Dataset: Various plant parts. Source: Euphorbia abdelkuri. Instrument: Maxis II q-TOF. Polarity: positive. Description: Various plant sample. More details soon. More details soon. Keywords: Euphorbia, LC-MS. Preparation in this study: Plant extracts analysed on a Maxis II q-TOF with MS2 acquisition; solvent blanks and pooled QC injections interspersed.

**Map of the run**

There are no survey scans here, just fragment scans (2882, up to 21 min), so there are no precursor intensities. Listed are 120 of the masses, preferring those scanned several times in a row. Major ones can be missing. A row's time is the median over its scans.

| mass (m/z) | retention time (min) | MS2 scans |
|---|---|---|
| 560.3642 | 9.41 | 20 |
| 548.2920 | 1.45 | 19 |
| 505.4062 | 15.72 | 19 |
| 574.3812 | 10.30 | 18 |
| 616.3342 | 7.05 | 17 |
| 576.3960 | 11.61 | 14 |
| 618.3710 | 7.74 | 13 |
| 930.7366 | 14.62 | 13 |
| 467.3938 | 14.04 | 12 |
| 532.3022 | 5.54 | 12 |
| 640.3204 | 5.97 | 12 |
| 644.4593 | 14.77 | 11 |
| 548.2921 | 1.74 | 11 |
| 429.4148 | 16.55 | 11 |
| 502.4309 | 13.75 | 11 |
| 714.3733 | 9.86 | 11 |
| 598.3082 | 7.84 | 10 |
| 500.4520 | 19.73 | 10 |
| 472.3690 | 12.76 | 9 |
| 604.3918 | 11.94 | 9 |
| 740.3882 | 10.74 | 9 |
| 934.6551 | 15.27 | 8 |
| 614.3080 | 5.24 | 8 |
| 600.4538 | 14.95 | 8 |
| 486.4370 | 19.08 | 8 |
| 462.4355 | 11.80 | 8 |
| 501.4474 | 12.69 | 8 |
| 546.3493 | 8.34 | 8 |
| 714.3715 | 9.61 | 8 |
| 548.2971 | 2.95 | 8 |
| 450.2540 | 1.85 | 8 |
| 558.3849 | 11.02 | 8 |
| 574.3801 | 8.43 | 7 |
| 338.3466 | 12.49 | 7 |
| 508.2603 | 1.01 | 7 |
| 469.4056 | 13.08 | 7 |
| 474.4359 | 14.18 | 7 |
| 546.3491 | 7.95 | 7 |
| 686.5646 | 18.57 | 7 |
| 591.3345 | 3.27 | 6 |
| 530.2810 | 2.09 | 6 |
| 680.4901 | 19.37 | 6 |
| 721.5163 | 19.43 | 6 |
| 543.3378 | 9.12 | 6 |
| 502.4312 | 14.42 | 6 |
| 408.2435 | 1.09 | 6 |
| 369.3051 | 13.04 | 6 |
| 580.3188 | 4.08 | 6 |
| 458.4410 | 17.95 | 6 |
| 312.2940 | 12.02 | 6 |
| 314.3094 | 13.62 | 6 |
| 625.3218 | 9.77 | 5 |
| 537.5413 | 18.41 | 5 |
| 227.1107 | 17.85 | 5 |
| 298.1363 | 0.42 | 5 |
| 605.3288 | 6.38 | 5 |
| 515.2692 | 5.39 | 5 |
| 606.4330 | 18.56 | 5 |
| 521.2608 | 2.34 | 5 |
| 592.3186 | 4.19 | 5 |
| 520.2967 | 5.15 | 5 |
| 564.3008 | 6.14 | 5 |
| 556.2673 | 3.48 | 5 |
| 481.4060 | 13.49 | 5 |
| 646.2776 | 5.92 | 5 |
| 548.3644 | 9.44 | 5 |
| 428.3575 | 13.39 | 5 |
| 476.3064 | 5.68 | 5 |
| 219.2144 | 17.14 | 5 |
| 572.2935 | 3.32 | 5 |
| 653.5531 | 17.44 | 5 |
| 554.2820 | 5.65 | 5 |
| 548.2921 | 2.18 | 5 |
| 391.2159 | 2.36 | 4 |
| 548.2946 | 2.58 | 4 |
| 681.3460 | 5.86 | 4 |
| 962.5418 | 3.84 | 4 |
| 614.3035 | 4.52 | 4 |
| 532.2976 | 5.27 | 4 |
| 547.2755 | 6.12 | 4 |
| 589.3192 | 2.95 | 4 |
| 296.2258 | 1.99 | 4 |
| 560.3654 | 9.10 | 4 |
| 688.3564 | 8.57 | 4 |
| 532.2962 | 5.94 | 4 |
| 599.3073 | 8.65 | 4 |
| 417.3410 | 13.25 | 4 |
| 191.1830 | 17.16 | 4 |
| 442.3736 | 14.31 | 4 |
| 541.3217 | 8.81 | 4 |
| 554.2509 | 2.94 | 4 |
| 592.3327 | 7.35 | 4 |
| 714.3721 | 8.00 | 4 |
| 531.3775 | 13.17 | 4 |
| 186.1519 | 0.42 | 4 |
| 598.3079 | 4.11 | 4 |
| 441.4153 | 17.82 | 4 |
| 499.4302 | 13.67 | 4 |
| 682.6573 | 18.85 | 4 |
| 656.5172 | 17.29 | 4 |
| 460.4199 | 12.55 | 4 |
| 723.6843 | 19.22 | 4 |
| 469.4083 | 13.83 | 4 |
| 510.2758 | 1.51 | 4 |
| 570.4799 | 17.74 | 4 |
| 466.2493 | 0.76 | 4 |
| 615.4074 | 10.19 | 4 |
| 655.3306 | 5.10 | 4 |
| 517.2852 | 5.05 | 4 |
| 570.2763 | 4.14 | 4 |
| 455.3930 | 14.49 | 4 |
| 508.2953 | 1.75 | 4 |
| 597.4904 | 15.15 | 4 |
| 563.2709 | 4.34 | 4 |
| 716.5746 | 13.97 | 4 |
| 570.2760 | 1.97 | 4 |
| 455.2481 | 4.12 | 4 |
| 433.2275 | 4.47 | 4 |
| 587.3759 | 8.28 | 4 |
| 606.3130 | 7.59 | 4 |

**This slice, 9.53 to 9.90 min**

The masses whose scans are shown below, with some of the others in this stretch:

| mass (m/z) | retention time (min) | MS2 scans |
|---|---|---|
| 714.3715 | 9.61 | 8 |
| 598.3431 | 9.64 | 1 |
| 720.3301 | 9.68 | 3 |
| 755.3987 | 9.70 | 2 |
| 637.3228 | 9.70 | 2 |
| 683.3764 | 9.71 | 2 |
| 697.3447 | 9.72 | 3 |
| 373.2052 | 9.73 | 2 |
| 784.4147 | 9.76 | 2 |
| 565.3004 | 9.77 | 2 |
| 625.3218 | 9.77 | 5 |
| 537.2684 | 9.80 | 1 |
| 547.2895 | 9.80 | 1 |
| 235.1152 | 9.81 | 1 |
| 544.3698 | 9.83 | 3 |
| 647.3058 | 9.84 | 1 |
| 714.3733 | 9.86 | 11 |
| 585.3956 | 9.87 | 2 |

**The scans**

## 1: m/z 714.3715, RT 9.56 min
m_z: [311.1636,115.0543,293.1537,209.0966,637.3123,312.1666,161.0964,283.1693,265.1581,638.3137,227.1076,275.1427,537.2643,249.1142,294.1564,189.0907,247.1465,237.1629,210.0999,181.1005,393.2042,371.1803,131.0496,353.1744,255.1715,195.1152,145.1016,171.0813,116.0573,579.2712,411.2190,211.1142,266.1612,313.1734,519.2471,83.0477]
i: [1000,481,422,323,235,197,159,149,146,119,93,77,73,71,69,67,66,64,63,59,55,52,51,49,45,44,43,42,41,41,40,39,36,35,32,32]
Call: Ion C42H52NO9+, likely [M+NH4]+ of C42H48O9; structure open. (p = 0.84).
Annotated peaks: 115.0543 C9H7+; 131.0496 C9H7O+; 145.1016 C11H13+; 161.0964 C11H13O+; 171.0813 C12H11O+; 181.1005 C14H13+; 189.0907 C12H13O2+; 195.1152 C15H15+; 209.0966 C15H13O+; 227.1076 C15H15O2+; 237.1629 C18H21+; 247.1465 C19H19+; 255.1715 C18H23O+; 265.1581 C19H21O+; 275.1427 C20H19O+; 283.1693 C19H23O2+; 293.1537 C20H21O2+; 311.1636 C20H23O3+; 353.1744 C22H25O4+; 393.2042 C25H29O4+; 537.2643 C35H37O5+; 579.2712 C37H39O6+; 637.3123 C40H45O7+ (loss of C2H7NO2); 638.3137 C39H44NO7+ (loss of C3H8O2)

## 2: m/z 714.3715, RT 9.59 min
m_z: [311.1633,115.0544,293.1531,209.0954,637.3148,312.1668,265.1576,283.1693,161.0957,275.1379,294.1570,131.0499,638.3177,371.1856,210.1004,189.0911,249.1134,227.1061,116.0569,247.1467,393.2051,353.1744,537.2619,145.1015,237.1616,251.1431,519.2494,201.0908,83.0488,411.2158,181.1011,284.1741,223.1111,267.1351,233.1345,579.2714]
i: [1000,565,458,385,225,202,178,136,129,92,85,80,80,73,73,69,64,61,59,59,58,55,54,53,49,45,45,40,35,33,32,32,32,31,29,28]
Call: Ion C42H52NO9+, likely [M+NH4]+ of C42H48O9; structure open. (p = 0.84).
Annotated peaks: 115.0544 C9H7+; 131.0499 C9H7O+; 145.1015 C11H13+; 161.0957 C11H13O+; 189.0911 C12H13O2+; 201.0908 C13H13O2+; 209.0954 C15H13O+; 227.1061 C15H15O2+; 237.1616 C18H21+; 247.1467 C19H19+; 249.1134 C14H17O4+; 251.1431 C18H19O+; 265.1576 C19H21O+; 283.1693 C19H23O2+; 293.1531 C20H21O2+; 311.1633 C20H23O3+; 353.1744 C22H25O4+; 371.1856 C22H27O5+; 393.2051 C25H29O4+; 519.2494 C35H35O4+; 537.2619 C35H37O5+; 637.3148 C40H45O7+ (loss of C2H7NO2)

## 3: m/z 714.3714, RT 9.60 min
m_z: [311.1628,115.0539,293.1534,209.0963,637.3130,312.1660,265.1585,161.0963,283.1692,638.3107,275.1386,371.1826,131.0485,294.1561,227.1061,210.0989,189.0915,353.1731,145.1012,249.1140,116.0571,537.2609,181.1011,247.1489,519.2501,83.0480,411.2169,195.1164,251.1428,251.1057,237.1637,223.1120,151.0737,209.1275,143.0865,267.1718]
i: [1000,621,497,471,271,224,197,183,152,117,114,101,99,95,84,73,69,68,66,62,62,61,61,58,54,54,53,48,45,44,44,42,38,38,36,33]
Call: Ion C42H52NO9+, likely [M+NH4]+ of C42H48O9; structure open. (p = 0.84).
Annotated peaks: 83.0480 C5H7O+; 115.0539 C9H7+; 131.0485 C9H7O+; 145.1012 C11H13+; 161.0963 C11H13O+; 181.1011 C14H13+; 189.0915 C12H13O2+; 195.1164 C15H15+; 209.0963 C15H13O+; 223.1120 C16H15O+; 227.1061 C15H15O2+; 237.1637 C18H21+; 247.1489 C19H19+; 251.1057 C17H15O2+; 251.1428 C18H19O+; 265.1585 C19H21O+; 283.1692 C19H23O2+; 293.1534 C20H21O2+; 311.1628 C20H23O3+; 353.1731 C22H25O4+; 411.2169 C25H31O5+; 519.2501 C35H35O4+; 537.2609 C35H37O5+; 637.3130 C40H45O7+ (loss of C2H7NO2); 638.3107 C39H44NO7+ (loss of C3H8O2)

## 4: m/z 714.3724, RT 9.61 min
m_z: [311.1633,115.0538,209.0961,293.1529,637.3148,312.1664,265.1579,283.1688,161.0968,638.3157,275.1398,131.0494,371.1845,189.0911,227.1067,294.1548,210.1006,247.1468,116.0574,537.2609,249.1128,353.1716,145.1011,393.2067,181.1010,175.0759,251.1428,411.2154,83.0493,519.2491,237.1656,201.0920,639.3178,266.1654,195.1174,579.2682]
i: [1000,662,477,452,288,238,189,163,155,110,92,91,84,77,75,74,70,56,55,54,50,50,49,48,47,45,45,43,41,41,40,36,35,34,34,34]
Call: Ion C42H52NO9+, likely [M+NH4]+ of C42H48O9; structure open. (p = 0.84).
Annotated peaks: 83.0493 C5H7O+; 115.0538 C9H7+; 131.0494 C9H7O+; 145.1011 C11H13+; 161.0968 C11H13O+; 175.0759 C11H11O2+; 181.1010 C14H13+; 189.0911 C12H13O2+; 209.0961 C15H13O+; 227.1067 C15H15O2+; 237.1656 C18H21+; 247.1468 C19H19+; 249.1128 C14H17O4+; 251.1428 C18H19O+; 265.1579 C19H21O+; 275.1398 C20H19O+; 283.1688 C19H23O2+; 293.1529 C20H21O2+; 311.1633 C20H23O3+; 353.1716 C22H25O4+; 371.1845 C22H27O5+; 411.2154 C25H31O5+; 519.2491 C35H35O4+; 537.2609 C35H37O5+; 637.3148 C40H45O7+ (loss of C2H7NO2)

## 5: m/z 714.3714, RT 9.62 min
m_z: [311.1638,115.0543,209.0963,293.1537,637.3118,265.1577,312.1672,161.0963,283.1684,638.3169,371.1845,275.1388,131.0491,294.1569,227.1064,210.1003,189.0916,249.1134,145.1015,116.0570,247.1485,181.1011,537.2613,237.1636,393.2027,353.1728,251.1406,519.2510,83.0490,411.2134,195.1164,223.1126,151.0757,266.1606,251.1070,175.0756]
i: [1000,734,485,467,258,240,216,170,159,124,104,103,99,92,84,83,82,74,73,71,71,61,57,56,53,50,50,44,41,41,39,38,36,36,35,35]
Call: Ion C42H52NO9+, likely [M+NH4]+ of C42H48O9; structure open. (p = 0.84).
Annotated peaks: 83.0490 C5H7O+; 115.0543 C9H7+; 131.0491 C9H7O+; 145.1015 C11H13+; 161.0963 C11H13O+; 181.1011 C14H13+; 189.0916 C12H13O2+; 209.0963 C15H13O+; 227.1064 C15H15O2+; 237.1636 C18H21+; 247.1485 C19H19+; 249.1134 C14H17O4+; 251.1406 C18H19O+; 265.1577 C19H21O+; 283.1684 C19H23O2+; 293.1537 C20H21O2+; 311.1638 C20H23O3+; 353.1728 C22H25O4+; 371.1845 C22H27O5+; 393.2027 C25H29O4+; 411.2134 C25H31O5+; 519.2510 C35H35O4+; 537.2613 C35H37O5+; 637.3118 C40H45O7+ (loss of C2H7NO2)

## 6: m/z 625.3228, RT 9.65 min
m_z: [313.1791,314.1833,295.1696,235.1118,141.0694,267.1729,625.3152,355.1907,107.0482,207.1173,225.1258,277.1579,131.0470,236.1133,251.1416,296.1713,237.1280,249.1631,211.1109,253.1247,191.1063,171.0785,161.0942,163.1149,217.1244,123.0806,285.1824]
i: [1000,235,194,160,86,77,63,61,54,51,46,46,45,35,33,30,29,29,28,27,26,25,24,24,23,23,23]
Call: Ranked ion formulas (unconfirmed): C32H49O12+ 0.36.

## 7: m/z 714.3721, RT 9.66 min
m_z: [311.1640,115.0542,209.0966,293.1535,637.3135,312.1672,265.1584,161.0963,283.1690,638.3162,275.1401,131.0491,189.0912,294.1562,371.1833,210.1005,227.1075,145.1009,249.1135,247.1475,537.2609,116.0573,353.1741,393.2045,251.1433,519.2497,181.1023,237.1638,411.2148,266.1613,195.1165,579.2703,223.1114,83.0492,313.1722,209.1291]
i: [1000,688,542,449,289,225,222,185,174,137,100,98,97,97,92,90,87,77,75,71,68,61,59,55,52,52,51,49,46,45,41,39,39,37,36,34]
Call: Ion C42H52NO9+, likely [M+NH4]+ of C42H48O9; structure open. (p = 0.84).
Annotated peaks: 115.0542 C9H7+; 131.0491 C9H7O+; 145.1009 C11H13+; 161.0963 C11H13O+; 181.1023 C14H13+; 189.0912 C12H13O2+; 195.1165 C15H15+; 209.0966 C15H13O+; 227.1075 C15H15O2+; 237.1638 C18H21+; 247.1475 C19H19+; 249.1135 C14H17O4+; 251.1433 C18H19O+; 265.1584 C19H21O+; 275.1401 C20H19O+; 283.1690 C19H23O2+; 293.1535 C20H21O2+; 311.1640 C20H23O3+; 353.1741 C22H25O4+; 371.1833 C22H27O5+; 393.2045 C25H29O4+; 411.2148 C25H31O5+; 519.2497 C35H35O4+; 537.2609 C35H37O5+; 637.3135 C40H45O7+ (loss of C2H7NO2)

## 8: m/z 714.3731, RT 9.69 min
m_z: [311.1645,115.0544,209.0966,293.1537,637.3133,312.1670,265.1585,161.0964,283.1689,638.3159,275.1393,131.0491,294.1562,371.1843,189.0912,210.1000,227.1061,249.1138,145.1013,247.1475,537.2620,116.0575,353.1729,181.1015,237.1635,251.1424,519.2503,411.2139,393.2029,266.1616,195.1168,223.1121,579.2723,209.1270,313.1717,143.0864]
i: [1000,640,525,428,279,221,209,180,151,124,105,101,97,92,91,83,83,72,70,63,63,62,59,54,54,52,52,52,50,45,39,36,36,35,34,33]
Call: Ion C42H52NO9+, likely [M+NH4]+ of C42H48O9; structure open. (p = 0.84).
Annotated peaks: 115.0544 C9H7+; 131.0491 C9H7O+; 145.1013 C11H13+; 161.0964 C11H13O+; 181.1015 C14H13+; 189.0912 C12H13O2+; 209.0966 C15H13O+; 227.1061 C15H15O2+; 237.1635 C18H21+; 247.1475 C19H19+; 251.1424 C18H19O+; 265.1585 C19H21O+; 275.1393 C20H19O+; 283.1689 C19H23O2+; 293.1537 C20H21O2+; 311.1645 C20H23O3+; 353.1729 C22H25O4+; 371.1843 C22H27O5+; 393.2029 C25H29O4+; 411.2139 C25H31O5+; 519.2503 C35H35O4+; 537.2620 C35H37O5+; 637.3133 C40H45O7+ (loss of C2H7NO2)

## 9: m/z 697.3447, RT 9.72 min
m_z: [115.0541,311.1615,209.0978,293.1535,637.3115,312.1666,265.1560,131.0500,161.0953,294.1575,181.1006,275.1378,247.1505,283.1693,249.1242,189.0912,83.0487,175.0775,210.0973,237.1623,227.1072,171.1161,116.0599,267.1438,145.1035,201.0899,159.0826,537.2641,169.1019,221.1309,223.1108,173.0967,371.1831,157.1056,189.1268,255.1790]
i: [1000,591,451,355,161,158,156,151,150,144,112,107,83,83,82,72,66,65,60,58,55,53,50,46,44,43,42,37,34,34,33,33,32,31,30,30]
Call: Tentative composition C42H49O9+. (p = 0.61).
Annotated peaks: 83.0487 C5H7O+; 115.0541 C9H7+; 131.0500 C9H7O+; 161.0953 C11H13O+; 171.1161 C13H15+; 181.1006 C14H13+; 189.0912 C12H13O2+; 201.0899 C13H13O2+; 209.0978 C15H13O+; 227.1072 C15H15O2+; 237.1623 C18H21+; 247.1505 C19H19+; 249.1242 C18H17O+; 265.1560 C19H21O+; 267.1438 C11H23O7+; 283.1693 C19H23O2+; 293.1535 C20H21O2+; 311.1615 C20H23O3+; 637.3115 C40H45O7+ (loss of C2H4O2)

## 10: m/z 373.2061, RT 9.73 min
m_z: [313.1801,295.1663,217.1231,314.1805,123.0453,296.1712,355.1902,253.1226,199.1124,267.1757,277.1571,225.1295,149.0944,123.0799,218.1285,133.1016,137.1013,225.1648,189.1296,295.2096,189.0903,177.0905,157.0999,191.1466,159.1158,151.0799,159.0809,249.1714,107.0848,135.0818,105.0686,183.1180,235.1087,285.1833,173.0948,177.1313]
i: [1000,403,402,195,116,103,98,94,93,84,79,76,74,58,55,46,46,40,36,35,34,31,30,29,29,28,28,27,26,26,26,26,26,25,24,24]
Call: Ion C22H29O5+, likely [M+H]+ of C22H28O5; structure open. (p = 0.70).
Annotated peaks: 123.0453 C7H7O2+; 123.0799 C8H11O+; 133.1016 C10H13+; 149.0944 C10H13O+; 199.1124 C14H15O+; 217.1231 C14H17O2+; 225.1295 C16H17O+; 253.1226 C17H17O2+; 267.1757 C19H23O+; 277.1571 C20H21O+; 355.1902 C22H27O4+ (loss of H2O)

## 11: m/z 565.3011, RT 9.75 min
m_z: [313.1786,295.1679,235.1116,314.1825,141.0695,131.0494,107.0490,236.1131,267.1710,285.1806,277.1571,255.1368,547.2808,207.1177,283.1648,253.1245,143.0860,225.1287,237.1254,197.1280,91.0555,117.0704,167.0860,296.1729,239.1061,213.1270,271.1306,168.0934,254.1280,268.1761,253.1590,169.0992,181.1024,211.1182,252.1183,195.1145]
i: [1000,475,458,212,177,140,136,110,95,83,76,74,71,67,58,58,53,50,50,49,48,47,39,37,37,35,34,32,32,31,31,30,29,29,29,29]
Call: Tentative composition C30H45O10+. (p = 0.65).
Annotated peaks: 91.0555 C7H7+; 107.0490 C7H7O+; 117.0704 C9H9+; 131.0494 C9H7O+; 141.0695 C11H9+; 143.0860 C11H11+; 207.1177 C16H15+; 225.1287 C16H17O+; 235.1116 C17H15O+; 237.1254 C17H17O+; 253.1245 C17H17O2+; 255.1368 C17H19O2+; 267.1710 C19H23O+; 277.1571 C20H21O+

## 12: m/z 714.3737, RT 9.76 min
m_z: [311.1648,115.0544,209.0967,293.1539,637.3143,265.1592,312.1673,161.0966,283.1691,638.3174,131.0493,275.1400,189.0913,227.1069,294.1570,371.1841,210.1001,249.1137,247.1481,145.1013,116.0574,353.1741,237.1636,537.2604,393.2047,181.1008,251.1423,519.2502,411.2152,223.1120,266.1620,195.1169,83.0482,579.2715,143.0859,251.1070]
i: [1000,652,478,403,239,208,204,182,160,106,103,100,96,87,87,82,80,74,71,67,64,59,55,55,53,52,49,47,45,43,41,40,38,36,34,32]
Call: Ion C42H52NO9+, likely [M+NH4]+ of C42H48O9; structure open. (p = 0.84).
Annotated peaks: 115.0544 C9H7+; 131.0493 C9H7O+; 145.1013 C11H13+; 161.0966 C11H13O+; 181.1008 C14H13+; 189.0913 C12H13O2+; 209.0967 C15H13O+; 223.1120 C16H15O+; 227.1069 C15H15O2+; 237.1636 C18H21+; 247.1481 C19H19+; 251.1423 C18H19O+; 265.1592 C19H21O+; 275.1400 C20H19O+; 283.1691 C19H23O2+; 293.1539 C20H21O2+; 311.1648 C20H23O3+; 353.1741 C22H25O4+; 371.1841 C22H27O5+; 393.2047 C25H29O4+; 411.2152 C25H31O5+; 519.2502 C35H35O4+; 537.2604 C35H37O5+; 637.3143 C40H45O7+ (loss of C2H7NO2)

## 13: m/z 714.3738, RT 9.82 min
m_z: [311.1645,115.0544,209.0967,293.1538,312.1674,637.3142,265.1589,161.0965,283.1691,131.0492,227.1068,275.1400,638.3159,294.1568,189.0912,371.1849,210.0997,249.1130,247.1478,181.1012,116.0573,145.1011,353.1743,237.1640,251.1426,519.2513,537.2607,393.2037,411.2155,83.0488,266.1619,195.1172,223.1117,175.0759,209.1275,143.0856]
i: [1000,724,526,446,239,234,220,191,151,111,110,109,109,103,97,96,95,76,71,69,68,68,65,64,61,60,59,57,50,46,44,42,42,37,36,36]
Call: Ion C42H52NO9+, likely [M+NH4]+ of C42H48O9; structure open. (p = 0.84).
Annotated peaks: 83.0488 C5H7O+; 115.0544 C9H7+; 131.0492 C9H7O+; 145.1011 C11H13+; 161.0965 C11H13O+; 181.1012 C14H13+; 189.0912 C12H13O2+; 195.1172 C15H15+; 209.0967 C15H13O+; 223.1117 C16H15O+; 227.1068 C15H15O2+; 237.1640 C18H21+; 247.1478 C19H19+; 249.1130 C14H17O4+; 251.1426 C18H19O+; 265.1589 C19H21O+; 275.1400 C20H19O+; 283.1691 C19H23O2+; 293.1538 C20H21O2+; 311.1645 C20H23O3+; 353.1743 C22H25O4+; 371.1849 C22H27O5+; 393.2037 C25H29O4+; 411.2155 C25H31O5+; 519.2513 C35H35O4+; 537.2607 C35H37O5+; 637.3142 C40H45O7+ (loss of C2H7NO2)

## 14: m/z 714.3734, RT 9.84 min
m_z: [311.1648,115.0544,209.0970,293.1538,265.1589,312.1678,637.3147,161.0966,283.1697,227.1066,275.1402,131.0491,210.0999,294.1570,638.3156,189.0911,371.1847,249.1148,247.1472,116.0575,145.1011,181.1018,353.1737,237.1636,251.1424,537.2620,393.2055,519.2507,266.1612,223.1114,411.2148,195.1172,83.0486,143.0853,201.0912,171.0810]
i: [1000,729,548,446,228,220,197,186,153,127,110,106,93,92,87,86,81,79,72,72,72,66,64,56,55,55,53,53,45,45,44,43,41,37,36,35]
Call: Ion C42H52NO9+, likely [M+NH4]+ of C42H48O9; structure open. (p = 0.84).
Annotated peaks: 83.0486 C5H7O+; 115.0544 C9H7+; 131.0491 C9H7O+; 145.1011 C11H13+; 161.0966 C11H13O+; 181.1018 C14H13+; 189.0911 C12H13O2+; 195.1172 C15H15+; 209.0970 C15H13O+; 223.1114 C16H15O+; 227.1066 C15H15O2+; 237.1636 C18H21+; 247.1472 C19H19+; 251.1424 C18H19O+; 265.1589 C19H21O+; 275.1402 C20H19O+; 283.1697 C19H23O2+; 293.1538 C20H21O2+; 311.1648 C20H23O3+; 353.1737 C22H25O4+; 371.1847 C22H27O5+; 393.2055 C25H29O4+; 411.2148 C25H31O5+; 519.2507 C35H35O4+; 537.2620 C35H37O5+; 637.3147 C40H45O7+ (loss of C2H7NO2)

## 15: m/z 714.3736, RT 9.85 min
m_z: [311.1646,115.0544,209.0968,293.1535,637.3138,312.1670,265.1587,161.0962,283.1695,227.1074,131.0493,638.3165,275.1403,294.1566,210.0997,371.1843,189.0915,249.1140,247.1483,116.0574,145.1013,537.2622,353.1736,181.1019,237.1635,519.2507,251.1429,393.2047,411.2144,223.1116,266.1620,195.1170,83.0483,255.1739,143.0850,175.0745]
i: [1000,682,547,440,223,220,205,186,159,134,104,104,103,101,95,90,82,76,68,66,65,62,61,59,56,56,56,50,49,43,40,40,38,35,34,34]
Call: Ion C42H52NO9+, likely [M+NH4]+ of C42H48O9; structure open. (p = 0.84).
Annotated peaks: 115.0544 C9H7+; 131.0493 C9H7O+; 145.1013 C11H13+; 161.0962 C11H13O+; 181.1019 C14H13+; 189.0915 C12H13O2+; 209.0968 C15H13O+; 223.1116 C16H15O+; 227.1074 C15H15O2+; 237.1635 C18H21+; 247.1483 C19H19+; 251.1429 C18H19O+; 265.1587 C19H21O+; 275.1403 C20H19O+; 283.1695 C19H23O2+; 293.1535 C20H21O2+; 311.1646 C20H23O3+; 353.1736 C22H25O4+; 371.1843 C22H27O5+; 393.2047 C25H29O4+; 411.2144 C25H31O5+; 519.2507 C35H35O4+; 537.2622 C35H37O5+; 637.3138 C40H45O7+ (loss of C2H7NO2)

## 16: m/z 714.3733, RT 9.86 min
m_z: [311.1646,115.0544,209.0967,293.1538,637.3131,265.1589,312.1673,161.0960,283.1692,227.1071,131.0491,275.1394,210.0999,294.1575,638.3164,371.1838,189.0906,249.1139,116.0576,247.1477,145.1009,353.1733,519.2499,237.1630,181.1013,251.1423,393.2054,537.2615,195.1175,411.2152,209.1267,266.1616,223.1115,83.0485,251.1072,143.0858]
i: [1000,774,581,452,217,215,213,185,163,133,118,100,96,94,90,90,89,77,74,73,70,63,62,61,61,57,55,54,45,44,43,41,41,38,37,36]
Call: Ion C42H52NO9+, likely [M+NH4]+ of C42H48O9; structure open. (p = 0.84).
Annotated peaks: 115.0544 C9H7+; 131.0491 C9H7O+; 145.1009 C11H13+; 161.0960 C11H13O+; 181.1013 C14H13+; 189.0906 C12H13O2+; 195.1175 C15H15+; 209.0967 C15H13O+; 223.1115 C16H15O+; 227.1071 C15H15O2+; 237.1630 C18H21+; 247.1477 C19H19+; 251.1423 C18H19O+; 265.1589 C19H21O+; 275.1394 C20H19O+; 283.1692 C19H23O2+; 293.1538 C20H21O2+; 311.1646 C20H23O3+; 353.1733 C22H25O4+; 371.1838 C22H27O5+; 393.2054 C25H29O4+; 411.2152 C25H31O5+; 519.2499 C35H35O4+; 537.2615 C35H37O5+; 637.3131 C40H45O7+ (loss of C2H7NO2)

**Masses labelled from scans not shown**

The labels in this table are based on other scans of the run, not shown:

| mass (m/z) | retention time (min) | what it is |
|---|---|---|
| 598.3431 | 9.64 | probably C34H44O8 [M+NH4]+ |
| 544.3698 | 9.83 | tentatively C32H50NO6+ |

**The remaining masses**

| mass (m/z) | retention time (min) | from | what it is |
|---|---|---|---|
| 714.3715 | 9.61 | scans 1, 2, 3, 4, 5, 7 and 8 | probably C42H48O9 [M+NH4]+ |
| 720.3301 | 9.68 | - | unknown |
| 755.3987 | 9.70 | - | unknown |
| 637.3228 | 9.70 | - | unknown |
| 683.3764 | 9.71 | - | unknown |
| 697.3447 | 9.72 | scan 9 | tentatively C42H49O9+ |
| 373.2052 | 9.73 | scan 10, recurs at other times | probably C22H28O5 [M+H]+ (perhaps background, or a peak's tail) |
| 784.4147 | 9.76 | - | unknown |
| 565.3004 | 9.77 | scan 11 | tentatively C30H45O10+ |
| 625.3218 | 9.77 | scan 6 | unknown |
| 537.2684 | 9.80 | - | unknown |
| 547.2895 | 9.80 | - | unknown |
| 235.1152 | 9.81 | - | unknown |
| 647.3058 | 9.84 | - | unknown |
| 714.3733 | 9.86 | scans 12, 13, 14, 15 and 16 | probably C42H48O9 [M+NH4]+ |
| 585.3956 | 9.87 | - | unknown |